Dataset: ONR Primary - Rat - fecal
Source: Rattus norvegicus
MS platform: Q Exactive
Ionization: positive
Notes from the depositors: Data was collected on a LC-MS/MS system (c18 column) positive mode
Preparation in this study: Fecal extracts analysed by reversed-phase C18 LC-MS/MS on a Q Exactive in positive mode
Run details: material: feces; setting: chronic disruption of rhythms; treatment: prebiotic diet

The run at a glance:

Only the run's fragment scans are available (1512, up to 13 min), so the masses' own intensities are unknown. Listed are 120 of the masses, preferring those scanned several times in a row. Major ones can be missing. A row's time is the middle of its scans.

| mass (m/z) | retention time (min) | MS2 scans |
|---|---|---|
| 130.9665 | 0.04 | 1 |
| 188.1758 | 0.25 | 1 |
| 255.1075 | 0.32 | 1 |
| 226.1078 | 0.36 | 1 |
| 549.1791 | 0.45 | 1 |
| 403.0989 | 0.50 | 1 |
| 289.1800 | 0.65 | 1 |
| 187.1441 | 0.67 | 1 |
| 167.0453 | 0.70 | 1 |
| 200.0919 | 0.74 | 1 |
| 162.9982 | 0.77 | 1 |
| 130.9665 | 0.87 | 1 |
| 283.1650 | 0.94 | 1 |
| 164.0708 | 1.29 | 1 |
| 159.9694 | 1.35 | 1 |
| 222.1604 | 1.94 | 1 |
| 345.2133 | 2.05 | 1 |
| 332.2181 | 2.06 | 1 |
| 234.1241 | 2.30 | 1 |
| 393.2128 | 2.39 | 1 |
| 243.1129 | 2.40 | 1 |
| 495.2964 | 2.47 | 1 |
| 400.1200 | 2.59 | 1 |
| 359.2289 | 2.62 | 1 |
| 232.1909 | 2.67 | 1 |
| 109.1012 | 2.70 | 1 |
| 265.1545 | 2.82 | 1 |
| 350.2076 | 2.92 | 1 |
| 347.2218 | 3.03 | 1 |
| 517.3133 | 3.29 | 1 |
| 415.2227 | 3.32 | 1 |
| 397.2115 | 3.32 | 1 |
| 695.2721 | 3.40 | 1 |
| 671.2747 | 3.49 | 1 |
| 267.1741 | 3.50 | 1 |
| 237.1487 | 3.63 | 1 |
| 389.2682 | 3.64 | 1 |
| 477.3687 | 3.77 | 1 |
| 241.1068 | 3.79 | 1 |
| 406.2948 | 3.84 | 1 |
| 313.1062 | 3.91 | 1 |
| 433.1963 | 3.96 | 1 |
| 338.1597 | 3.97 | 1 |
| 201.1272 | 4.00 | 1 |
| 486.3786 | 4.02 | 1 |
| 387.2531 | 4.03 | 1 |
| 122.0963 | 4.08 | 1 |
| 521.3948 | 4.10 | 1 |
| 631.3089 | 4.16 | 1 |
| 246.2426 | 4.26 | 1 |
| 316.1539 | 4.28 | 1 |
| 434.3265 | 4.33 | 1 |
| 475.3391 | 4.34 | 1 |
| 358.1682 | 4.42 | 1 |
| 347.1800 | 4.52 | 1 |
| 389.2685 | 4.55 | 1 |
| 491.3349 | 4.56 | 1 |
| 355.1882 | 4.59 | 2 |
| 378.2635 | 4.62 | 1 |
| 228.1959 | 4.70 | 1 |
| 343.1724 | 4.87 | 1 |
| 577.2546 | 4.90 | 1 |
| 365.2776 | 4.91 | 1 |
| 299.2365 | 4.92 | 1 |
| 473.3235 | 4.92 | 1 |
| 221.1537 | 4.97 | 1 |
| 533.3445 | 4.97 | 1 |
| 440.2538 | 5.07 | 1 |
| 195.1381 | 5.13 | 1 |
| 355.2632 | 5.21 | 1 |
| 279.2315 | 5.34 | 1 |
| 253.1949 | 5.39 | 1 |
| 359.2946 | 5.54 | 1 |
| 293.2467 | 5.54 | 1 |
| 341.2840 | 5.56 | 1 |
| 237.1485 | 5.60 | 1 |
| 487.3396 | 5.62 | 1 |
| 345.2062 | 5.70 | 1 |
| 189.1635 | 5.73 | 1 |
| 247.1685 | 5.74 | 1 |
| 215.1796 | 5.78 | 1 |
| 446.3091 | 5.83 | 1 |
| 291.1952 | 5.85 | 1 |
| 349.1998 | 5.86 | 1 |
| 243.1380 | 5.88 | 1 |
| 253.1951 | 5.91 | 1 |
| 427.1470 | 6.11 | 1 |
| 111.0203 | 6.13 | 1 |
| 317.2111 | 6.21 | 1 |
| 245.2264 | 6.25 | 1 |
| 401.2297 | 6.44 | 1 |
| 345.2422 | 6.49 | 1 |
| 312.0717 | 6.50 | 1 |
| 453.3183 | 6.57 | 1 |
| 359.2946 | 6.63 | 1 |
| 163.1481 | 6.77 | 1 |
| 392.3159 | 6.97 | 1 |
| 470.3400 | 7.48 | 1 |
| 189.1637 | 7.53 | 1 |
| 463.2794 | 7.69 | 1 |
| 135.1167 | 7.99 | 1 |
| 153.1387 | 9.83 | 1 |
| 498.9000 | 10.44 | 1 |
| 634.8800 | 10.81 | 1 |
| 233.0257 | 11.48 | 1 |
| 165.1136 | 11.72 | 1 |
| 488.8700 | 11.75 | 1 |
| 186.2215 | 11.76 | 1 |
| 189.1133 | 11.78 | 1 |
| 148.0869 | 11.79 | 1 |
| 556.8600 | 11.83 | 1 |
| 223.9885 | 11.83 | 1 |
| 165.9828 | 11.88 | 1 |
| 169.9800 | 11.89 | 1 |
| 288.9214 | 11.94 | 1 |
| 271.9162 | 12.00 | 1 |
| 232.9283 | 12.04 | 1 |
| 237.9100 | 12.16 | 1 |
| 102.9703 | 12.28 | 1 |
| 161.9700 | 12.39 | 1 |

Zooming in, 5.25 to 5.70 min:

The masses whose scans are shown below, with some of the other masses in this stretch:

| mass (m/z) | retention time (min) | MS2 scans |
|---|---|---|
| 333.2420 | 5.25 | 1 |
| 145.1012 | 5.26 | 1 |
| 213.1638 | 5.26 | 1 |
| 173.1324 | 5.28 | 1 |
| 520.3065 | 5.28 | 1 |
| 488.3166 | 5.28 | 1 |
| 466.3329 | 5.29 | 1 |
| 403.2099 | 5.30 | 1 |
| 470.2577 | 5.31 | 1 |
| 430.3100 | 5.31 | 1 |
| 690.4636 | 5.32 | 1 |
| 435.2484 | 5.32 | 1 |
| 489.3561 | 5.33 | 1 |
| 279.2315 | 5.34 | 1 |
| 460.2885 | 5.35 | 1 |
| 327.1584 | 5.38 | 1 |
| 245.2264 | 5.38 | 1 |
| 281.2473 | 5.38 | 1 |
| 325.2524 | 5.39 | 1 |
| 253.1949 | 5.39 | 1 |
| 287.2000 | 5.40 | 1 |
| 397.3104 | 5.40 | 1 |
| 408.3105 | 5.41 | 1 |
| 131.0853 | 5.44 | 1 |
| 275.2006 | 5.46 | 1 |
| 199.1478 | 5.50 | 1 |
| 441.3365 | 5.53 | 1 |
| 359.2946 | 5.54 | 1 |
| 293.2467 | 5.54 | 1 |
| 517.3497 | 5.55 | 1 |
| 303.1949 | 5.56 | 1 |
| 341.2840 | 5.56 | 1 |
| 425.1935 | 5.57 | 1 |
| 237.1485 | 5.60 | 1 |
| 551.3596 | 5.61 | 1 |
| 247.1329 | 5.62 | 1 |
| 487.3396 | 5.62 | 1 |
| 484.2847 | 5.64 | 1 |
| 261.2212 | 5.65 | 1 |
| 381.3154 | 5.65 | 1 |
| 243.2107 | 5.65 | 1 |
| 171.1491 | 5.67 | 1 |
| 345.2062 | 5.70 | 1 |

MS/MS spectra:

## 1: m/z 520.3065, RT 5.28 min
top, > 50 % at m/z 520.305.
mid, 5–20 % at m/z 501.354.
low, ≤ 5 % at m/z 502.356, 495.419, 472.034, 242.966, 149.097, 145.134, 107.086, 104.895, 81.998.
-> Small ions: 149.097 C10H13O+, 145.134 C7H17N2O+, 107.086 C8H11+.

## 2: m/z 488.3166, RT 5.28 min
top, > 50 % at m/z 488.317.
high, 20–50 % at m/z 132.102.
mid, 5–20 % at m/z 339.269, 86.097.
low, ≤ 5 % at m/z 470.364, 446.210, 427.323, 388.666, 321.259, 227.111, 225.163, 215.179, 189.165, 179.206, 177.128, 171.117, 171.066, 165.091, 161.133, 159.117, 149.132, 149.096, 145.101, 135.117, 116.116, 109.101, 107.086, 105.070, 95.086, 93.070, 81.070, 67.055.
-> Tentatively CSCCNC(=O)CCC(C)C1CCC2C3CCC4CC(O)CCC4(C)C3CC(O)C12C or a related isomer (C27H47NO3S, [M+Na]+). This ion alone may not settle the call.
Assigned peaks: 67.055 = C5H7+; 81.070 = C6H9+; 86.097 = C5H12N+; 93.070 = C7H9+; 95.086 = C7H11+; 105.070 = C8H9+; 107.086 = C8H11+; 109.101 = C8H13+; 132.102 = C6H14NO2+; 135.117 = C10H15+; 145.101 = C11H13+; 149.096 = C10H13O+; 149.132 = C11H17+; 159.117 = C12H15+; 161.133 = C12H17+; 165.091 = C10H13O2+; 171.117 = C13H15+; 177.128 = C12H17O+; 189.165 = C14H21+; 215.179 = C16H23+; 227.111 = C12H19O2S+; 488.317 = C27H47NNaO3S+ (precursor)

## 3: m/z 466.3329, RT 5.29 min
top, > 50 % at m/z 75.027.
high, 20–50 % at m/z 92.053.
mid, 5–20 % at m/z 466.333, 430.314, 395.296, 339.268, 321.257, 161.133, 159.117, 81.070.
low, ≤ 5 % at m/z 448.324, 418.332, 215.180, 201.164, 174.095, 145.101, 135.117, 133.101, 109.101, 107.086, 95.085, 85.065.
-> Elutes with scan 2, and together they fit one molecule, C27H47NO3S, as [M+Na]+ there and [M+H]+ here. Tentatively CSCCNC(=O)CCC(C)C1CCC2C3CCC4CC(O)CCC4(C)C3CC(O)C12C or a related isomer (C27H47NO3S, [M+H]+).
Assigned peaks: 75.027 = C3H7S+; 81.070 = C6H9+; 85.065 = C5H9O+; 92.053 = C3H10NS+; 95.085 = C7H11+; 107.086 = C8H11+; 135.117 = C10H15+; 145.101 = C11H13+; 159.117 = C12H15+; 161.133 = C12H17+; 201.164 = C15H21+; 215.180 = C16H23+; 321.257 = C24H33+; 339.268 = C24H35O+; 418.332 = C26H44NO3+ loss of CH4S; 430.314 = C27H44NOS+ loss of 2 H2O; 466.333 = C27H48NO3S+ (precursor)
Candidates for C27H47NO3S [M+H]+, with the chance of each: CSCCNC(=O)CCC(C)C1CCC2C3CCC4CC(O)CCC4(C)C3CC(O)C12C (25%); CSCCNC(=O)CCC(C)C1CCC2C3C(O)CC4CC(O)CCC4(C)C3CCC12C (19%); not listed (56%)

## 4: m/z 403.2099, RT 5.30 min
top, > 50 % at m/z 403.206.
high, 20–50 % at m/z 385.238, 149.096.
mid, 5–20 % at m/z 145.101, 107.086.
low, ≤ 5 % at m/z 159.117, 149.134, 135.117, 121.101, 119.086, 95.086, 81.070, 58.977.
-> Small ions: 159.117 C12H15+, 145.101 C11H13+, 135.117 C10H15+, 121.101 C9H13+, 119.086 C9H11+, 107.086 C8H11+, 95.086 C7H11+, 81.070 C6H9+.

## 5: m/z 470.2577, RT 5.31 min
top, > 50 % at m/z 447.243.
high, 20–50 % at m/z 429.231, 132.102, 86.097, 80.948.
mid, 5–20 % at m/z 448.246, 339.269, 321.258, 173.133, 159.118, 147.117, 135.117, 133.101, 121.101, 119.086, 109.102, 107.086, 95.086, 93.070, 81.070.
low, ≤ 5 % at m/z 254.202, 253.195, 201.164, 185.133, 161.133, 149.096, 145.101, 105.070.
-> Small ions: 173.133 C13H17+, 159.118 C12H15+, 147.117 C11H15+, 135.117 C10H15+, 133.101 C10H13+, 132.102 C6H14NO2+, 121.101 C9H13+, 119.086 C9H11+, 109.102 C8H13+, 107.086 C8H11+, 95.086 C7H11+, 93.070 C7H9+, 86.097 C5H12N+, 81.070 C6H9+.

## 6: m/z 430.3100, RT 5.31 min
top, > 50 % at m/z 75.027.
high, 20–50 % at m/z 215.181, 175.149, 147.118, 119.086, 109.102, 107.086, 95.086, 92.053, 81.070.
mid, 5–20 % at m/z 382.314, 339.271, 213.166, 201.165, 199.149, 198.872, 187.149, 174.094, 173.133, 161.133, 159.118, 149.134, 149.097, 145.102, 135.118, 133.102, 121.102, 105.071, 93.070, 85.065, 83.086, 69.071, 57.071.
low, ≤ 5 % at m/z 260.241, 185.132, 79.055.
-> Formula candidates: C22H44N3O3S+ 0.11. Small ions: 173.133 C13H17+, 161.133 C12H17+, 159.118 C12H15+, 149.097 C10H13O+, 147.118 C11H15+, 145.102 C11H13+, 135.118 C10H15+, 133.102 C10H13+, 121.102 C9H13+, 119.086 C9H11+, 109.102 C8H13+, 107.086 C8H11+, 105.071 C8H9+, 95.086 C7H11+, 93.070 C7H9+, 85.065 C5H9O+, 83.086 C6H11+, 81.070 C6H9+, 69.071 C5H9+, 57.071 C4H9+.

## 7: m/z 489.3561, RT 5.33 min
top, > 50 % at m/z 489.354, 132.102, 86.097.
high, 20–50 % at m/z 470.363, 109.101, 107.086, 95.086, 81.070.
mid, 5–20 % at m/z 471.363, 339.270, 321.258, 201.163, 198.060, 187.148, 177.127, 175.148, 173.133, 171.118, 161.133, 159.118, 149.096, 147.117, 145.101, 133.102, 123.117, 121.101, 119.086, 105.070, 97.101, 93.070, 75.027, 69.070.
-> Small ions: 173.133 C13H17+, 161.133 C12H17+, 159.118 C12H15+, 147.117 C11H15+, 145.101 C11H13+, 133.102 C10H13+, 132.102 C6H14NO2+, 123.117 C9H15+, 121.101 C9H13+, 119.086 C9H11+, 109.101 C8H13+, 107.086 C8H11+, 105.070 C8H9+, 97.101 C7H13+, 95.086 C7H11+, 93.070 C7H9+, 86.097 C5H12N+, 81.070 C6H9+, 69.070 C5H9+.

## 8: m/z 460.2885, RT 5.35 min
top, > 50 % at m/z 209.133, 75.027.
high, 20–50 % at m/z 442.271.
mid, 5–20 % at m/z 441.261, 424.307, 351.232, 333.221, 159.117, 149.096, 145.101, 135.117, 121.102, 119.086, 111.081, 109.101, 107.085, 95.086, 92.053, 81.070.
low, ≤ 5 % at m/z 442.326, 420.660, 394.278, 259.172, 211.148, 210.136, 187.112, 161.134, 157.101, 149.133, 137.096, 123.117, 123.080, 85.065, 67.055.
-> Formula candidates: C27H42NO3S+ 0.43. Small ions: 159.117 C12H15+, 149.096 C10H13O+, 145.101 C11H13+, 135.117 C10H15+, 121.102 C9H13+, 119.086 C9H11+, 111.081 C7H11O+, 109.101 C8H13+, 107.085 C8H11+, 95.086 C7H11+, 81.070 C6H9+.

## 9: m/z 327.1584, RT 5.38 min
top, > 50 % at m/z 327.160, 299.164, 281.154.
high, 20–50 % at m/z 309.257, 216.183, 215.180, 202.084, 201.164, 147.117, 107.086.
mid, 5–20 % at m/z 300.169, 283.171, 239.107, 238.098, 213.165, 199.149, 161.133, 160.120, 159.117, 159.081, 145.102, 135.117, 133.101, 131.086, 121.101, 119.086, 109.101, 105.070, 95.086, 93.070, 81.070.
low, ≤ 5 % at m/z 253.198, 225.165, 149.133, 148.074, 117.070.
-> Best ion formula, uncertain: C20H23O4+.
Assigned peaks: 81.070 = C6H9+; 93.070 = C7H9+; 95.086 = C7H11+; 105.070 = C8H9+; 107.086 = C8H11+; 109.101 = C8H13+; 117.070 = C9H9+; 119.086 = C9H11+; 121.101 = C9H13+; 131.086 = C10H11+; 133.101 = C10H13+; 135.117 = C10H15+; 145.102 = C11H13+; 147.117 = C11H15+; 149.133 = C11H17+; 159.081 = C11H11O+; 159.117 = C12H15+; 161.133 = C12H17+; 199.149 = C15H19+; 213.165 = C16H21+; 225.165 = C17H21+; 239.107 = C16H15O2+ loss of C4H8O2; 281.154 = C19H21O2+ loss of CH2O2; 299.164 = C19H23O3+ loss of CO; 327.160 = C20H23O4+ (precursor)

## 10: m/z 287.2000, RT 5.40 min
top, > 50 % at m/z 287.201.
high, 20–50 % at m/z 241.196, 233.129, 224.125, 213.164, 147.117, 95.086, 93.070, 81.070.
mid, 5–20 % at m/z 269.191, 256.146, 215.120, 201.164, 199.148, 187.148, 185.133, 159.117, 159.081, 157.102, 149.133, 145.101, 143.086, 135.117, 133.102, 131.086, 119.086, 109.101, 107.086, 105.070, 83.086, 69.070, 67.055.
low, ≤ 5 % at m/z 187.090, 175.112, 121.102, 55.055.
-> The ion is C19H27O2+.
Assigned peaks: 55.055 = C4H7+; 67.055 = C5H7+; 69.070 = C5H9+; 81.070 = C6H9+; 83.086 = C6H11+; 93.070 = C7H9+; 95.086 = C7H11+; 105.070 = C8H9+; 107.086 = C8H11+; 109.101 = C8H13+; 119.086 = C9H11+; 121.102 = C9H13+; 131.086 = C10H11+; 133.102 = C10H13+; 135.117 = C10H15+; 143.086 = C11H11+; 145.101 = C11H13+; 147.117 = C11H15+; 149.133 = C11H17+; 157.102 = C12H13+; 159.081 = C11H11O+; 159.117 = C12H15+; 175.112 = C12H15O+; 185.133 = C14H17+; 187.148 = C14H19+; 199.148 = C15H19+ loss of C4H8O2; 201.164 = C15H21+ loss of C4H6O2; 213.164 = C16H21+ loss of C3H6O2; 241.196 = C18H25+ loss of CH2O2; 269.191 = C19H25O+ loss of H2O; 287.201 = C19H27O2+ (precursor)

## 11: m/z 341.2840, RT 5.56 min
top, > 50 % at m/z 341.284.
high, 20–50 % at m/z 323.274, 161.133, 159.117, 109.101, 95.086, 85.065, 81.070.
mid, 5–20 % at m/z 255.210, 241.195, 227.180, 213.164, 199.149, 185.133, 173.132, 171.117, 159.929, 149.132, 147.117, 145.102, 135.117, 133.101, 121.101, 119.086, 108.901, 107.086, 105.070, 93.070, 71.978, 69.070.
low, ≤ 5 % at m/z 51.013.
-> The ion is C24H37O+. Likely class: Steroids and steroid derivatives.
Assigned peaks: 69.070 = C5H9+; 81.070 = C6H9+; 85.065 = C5H9O+; 93.070 = C7H9+; 95.086 = C7H11+; 105.070 = C8H9+; 107.086 = C8H11+; 109.101 = C8H13+; 119.086 = C9H11+; 121.101 = C9H13+; 133.101 = C10H13+; 135.117 = C10H15+; 145.102 = C11H13+; 147.117 = C11H15+; 149.132 = C11H17+; 159.117 = C12H15+; 161.133 = C12H17+; 171.117 = C13H15+; 173.132 = C13H17+; 185.133 = C14H17+; 199.149 = C15H19+; 213.164 = C16H21+; 227.180 = C17H23+; 241.195 = C18H25+; 255.210 = C19H27+ loss of C5H10O; 323.274 = C24H35+ loss of H2O; 341.284 = C24H37O+ (precursor)

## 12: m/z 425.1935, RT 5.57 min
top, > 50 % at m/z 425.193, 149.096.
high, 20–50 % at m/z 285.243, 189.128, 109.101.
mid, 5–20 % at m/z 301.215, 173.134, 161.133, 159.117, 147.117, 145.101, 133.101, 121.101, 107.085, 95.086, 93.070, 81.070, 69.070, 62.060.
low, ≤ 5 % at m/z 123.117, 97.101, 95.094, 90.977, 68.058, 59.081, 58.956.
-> Best ion formula, uncertain: C23H30NaO6+. This ion alone may not settle the call.
Assigned peaks: 69.070 = C5H9+; 81.070 = C6H9+; 93.070 = C7H9+; 95.086 = C7H11+; 97.101 = C7H13+; 107.085 = C8H11+; 109.101 = C8H13+; 121.101 = C9H13+; 123.117 = C9H15+; 133.101 = C10H13+; 145.101 = C11H13+; 147.117 = C11H15+; 149.096 = C10H13O+; 159.117 = C12H15+; 161.133 = C12H17+; 189.128 = C13H17O+; 425.193 = C23H30NaO6+ (precursor)

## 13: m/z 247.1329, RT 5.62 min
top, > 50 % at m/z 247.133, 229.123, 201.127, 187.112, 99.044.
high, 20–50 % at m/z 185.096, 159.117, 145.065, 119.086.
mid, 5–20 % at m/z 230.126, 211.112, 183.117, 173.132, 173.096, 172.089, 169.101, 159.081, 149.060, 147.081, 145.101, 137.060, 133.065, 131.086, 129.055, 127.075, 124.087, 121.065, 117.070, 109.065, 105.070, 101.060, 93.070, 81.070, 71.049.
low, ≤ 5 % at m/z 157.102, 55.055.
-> The ion is C15H19O3+.
Assigned peaks: 55.055 = C4H7+; 71.049 = C4H7O+; 81.070 = C6H9+; 93.070 = C7H9+; 99.044 = C5H7O2+; 101.060 = C5H9O2+; 105.070 = C8H9+; 109.065 = C7H9O+; 117.070 = C9H9+; 119.086 = C9H11+; 121.065 = C8H9O+; 127.075 = C7H11O2+; 129.055 = C6H9O3+; 131.086 = C10H11+; 133.065 = C9H9O+; 137.060 = C8H9O2+; 145.065 = C10H9O+; 145.101 = C11H13+; 147.081 = C10H11O+; 149.060 = C9H9O2+ loss of C6H10O; 157.102 = C12H13+ loss of C3H6O3; 159.081 = C11H11O+ loss of C4H8O2; 159.117 = C12H15+ loss of C3H4O3; 169.101 = C13H13+ loss of C2H6O3; 172.089 = C12H12O+•; 173.096 = C12H13O+ loss of C3H6O2; 173.132 = C13H17+ loss of C2H2O3; 183.117 = C14H15+ loss of CH2O2 + H2O; 185.096 = C13H13O+ loss of C2H6O2; 187.112 = C13H15O+ loss of C2H4O2; 201.127 = C14H17O+ loss of CH2O2; 211.112 = C15H15O+ loss of 2 H2O; 229.123 = C15H17O2+ loss of H2O; 247.133 = C15H19O3+ (precursor)

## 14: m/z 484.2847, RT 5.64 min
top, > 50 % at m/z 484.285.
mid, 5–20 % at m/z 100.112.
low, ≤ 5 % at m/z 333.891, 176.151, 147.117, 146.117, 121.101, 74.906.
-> Likely formula C27H43NO3S ([M+Na]+, ion C27H43NNaO3S+). This ion alone may not settle the call.
Assigned peaks: 100.112 = C6H14N+; 121.101 = C9H13+; 146.117 = C7H16NO2+; 147.117 = C11H15+; 484.285 = C27H43NNaO3S+ (precursor)

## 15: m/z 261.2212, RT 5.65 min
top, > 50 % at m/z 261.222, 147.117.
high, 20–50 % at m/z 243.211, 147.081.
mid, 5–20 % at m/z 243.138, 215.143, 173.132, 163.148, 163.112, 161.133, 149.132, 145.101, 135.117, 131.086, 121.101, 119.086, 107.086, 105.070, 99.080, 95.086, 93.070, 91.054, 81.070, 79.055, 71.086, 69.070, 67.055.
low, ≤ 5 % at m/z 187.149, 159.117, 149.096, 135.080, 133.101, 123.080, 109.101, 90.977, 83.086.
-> The ion is C18H29O+.
Assigned peaks: 67.055 = C5H7+; 69.070 = C5H9+; 71.086 = C5H11+; 79.055 = C6H7+; 81.070 = C6H9+; 83.086 = C6H11+; 91.054 = C7H7+; 93.070 = C7H9+; 95.086 = C7H11+; 99.080 = C6H11O+; 105.070 = C8H9+; 107.086 = C8H11+; 109.101 = C8H13+; 119.086 = C9H11+; 121.101 = C9H13+; 123.080 = C8H11O+; 131.086 = C10H11+; 133.101 = C10H13+; 135.080 = C9H11O+; 135.117 = C10H15+; 145.101 = C11H13+; 147.081 = C10H11O+; 147.117 = C11H15+; 149.096 = C10H13O+; 149.132 = C11H17+; 159.117 = C12H15+; 161.133 = C12H17+; 163.112 = C11H15O+ loss of C7H14; 163.148 = C12H19+ loss of C6H10O; 173.132 = C13H17+ loss of C5H12O; 187.149 = C14H19+ loss of C4H10O; 243.211 = C18H27+ loss of H2O; 261.222 = C18H29O+ (precursor)

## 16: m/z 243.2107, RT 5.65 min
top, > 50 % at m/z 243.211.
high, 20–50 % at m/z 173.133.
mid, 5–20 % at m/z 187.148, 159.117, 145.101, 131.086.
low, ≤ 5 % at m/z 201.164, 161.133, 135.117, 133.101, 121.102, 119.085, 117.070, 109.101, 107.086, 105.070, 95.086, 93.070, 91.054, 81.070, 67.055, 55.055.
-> The ion is C18H27+.
Assigned peaks: 55.055 = C4H7+; 67.055 = C5H7+; 81.070 = C6H9+; 91.054 = C7H7+; 93.070 = C7H9+; 95.086 = C7H11+; 105.070 = C8H9+; 107.086 = C8H11+; 109.101 = C8H13+; 117.070 = C9H9+; 119.085 = C9H11+; 121.102 = C9H13+; 131.086 = C10H11+; 133.101 = C10H13+; 135.117 = C10H15+; 145.101 = C11H13+ loss of C7H14; 159.117 = C12H15+ loss of C6H12; 161.133 = C12H17+ loss of C6H10; 173.133 = C13H17+ loss of C5H10; 187.148 = C14H19+ loss of C4H8; 201.164 = C15H21+ loss of C3H6; 243.211 = C18H27+ (precursor)

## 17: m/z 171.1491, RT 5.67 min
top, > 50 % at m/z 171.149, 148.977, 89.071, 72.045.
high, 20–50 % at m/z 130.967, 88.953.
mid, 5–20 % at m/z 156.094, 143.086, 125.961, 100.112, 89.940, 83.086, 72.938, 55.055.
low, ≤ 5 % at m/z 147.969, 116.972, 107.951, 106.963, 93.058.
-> The ion is C9H19N2O+.
Assigned peaks: 55.055 = C4H7+; 72.045 = C3H6NO+ loss of C6H13N; 83.086 = C6H11+ loss of C3H8N2O; 89.071 = C3H9N2O+ loss of C6H10; 100.112 = C6H14N+ loss of C3H5NO; 171.149 = C9H19N2O+ (precursor)
Candidates for C9H18N2O [M+H]+, with the chance of each: 3-Cyclohexyl-1,1-dimethylurea, CN(C)C(=O)NC1CCCCC1 (37%); not listed (63%)

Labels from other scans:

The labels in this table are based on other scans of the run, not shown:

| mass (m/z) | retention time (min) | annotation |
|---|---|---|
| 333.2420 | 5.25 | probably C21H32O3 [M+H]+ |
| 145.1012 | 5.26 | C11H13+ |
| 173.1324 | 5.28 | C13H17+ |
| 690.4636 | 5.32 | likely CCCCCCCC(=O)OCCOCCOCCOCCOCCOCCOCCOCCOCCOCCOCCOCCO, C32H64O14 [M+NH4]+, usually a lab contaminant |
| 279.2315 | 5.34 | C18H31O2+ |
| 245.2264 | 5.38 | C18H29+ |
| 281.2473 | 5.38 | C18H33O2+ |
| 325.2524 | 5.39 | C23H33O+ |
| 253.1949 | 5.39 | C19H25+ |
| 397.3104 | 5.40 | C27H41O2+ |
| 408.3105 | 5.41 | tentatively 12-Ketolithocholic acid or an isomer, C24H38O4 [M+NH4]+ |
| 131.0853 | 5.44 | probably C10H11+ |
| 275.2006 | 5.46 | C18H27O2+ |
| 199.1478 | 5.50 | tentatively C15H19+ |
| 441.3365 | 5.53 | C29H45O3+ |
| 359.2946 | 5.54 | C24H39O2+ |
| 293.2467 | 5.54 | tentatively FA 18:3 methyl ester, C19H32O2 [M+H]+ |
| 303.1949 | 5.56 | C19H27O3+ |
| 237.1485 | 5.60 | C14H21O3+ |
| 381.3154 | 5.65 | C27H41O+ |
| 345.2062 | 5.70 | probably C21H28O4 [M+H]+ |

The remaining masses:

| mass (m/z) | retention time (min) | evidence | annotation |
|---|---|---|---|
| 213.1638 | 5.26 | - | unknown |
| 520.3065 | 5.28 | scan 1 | unknown |
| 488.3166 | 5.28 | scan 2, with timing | probably [M+Na]+ of the molecule that gives 466.3329 (C27H47NO3S) |
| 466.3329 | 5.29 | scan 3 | tentatively CSCCNC(=O)CCC(C)C1CCC2C3CCC4CC(O)CCC4(C)C3CC(O)C12C or an isomer, C27H47NO3S [M+H]+ |
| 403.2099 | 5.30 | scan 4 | unknown |
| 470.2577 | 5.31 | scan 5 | unknown |
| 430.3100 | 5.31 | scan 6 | unknown |
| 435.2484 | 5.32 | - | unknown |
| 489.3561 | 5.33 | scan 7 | unknown |
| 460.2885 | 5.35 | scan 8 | unknown |
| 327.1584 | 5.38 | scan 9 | tentatively C20H23O4+ |
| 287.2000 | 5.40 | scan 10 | C19H27O2+ |
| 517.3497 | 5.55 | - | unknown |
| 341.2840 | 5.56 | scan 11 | C24H37O+ |
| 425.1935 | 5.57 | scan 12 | tentatively C23H30NaO6+ |
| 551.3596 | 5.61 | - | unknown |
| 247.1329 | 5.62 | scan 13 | C15H19O3+ |
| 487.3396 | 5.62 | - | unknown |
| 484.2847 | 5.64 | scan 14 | probably C27H43NO3S [M+Na]+ |
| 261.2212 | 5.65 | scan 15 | C18H29O+ |
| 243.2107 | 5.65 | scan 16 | C18H27+ |
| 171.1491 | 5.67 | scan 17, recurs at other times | C9H19N2O+ (perhaps background, or a peak's tail) |

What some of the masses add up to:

- At 5.29 min, 2 masses probably come from one molecule, tentatively CSCCNC(=O)CCC(C)C1CCC2C3CCC4CC(O)CCC4(C)C3CC(O)C12C or an isomer (C27H47NO3S): 466.3329 [M+H]+ and 488.3166 [M+Na]+.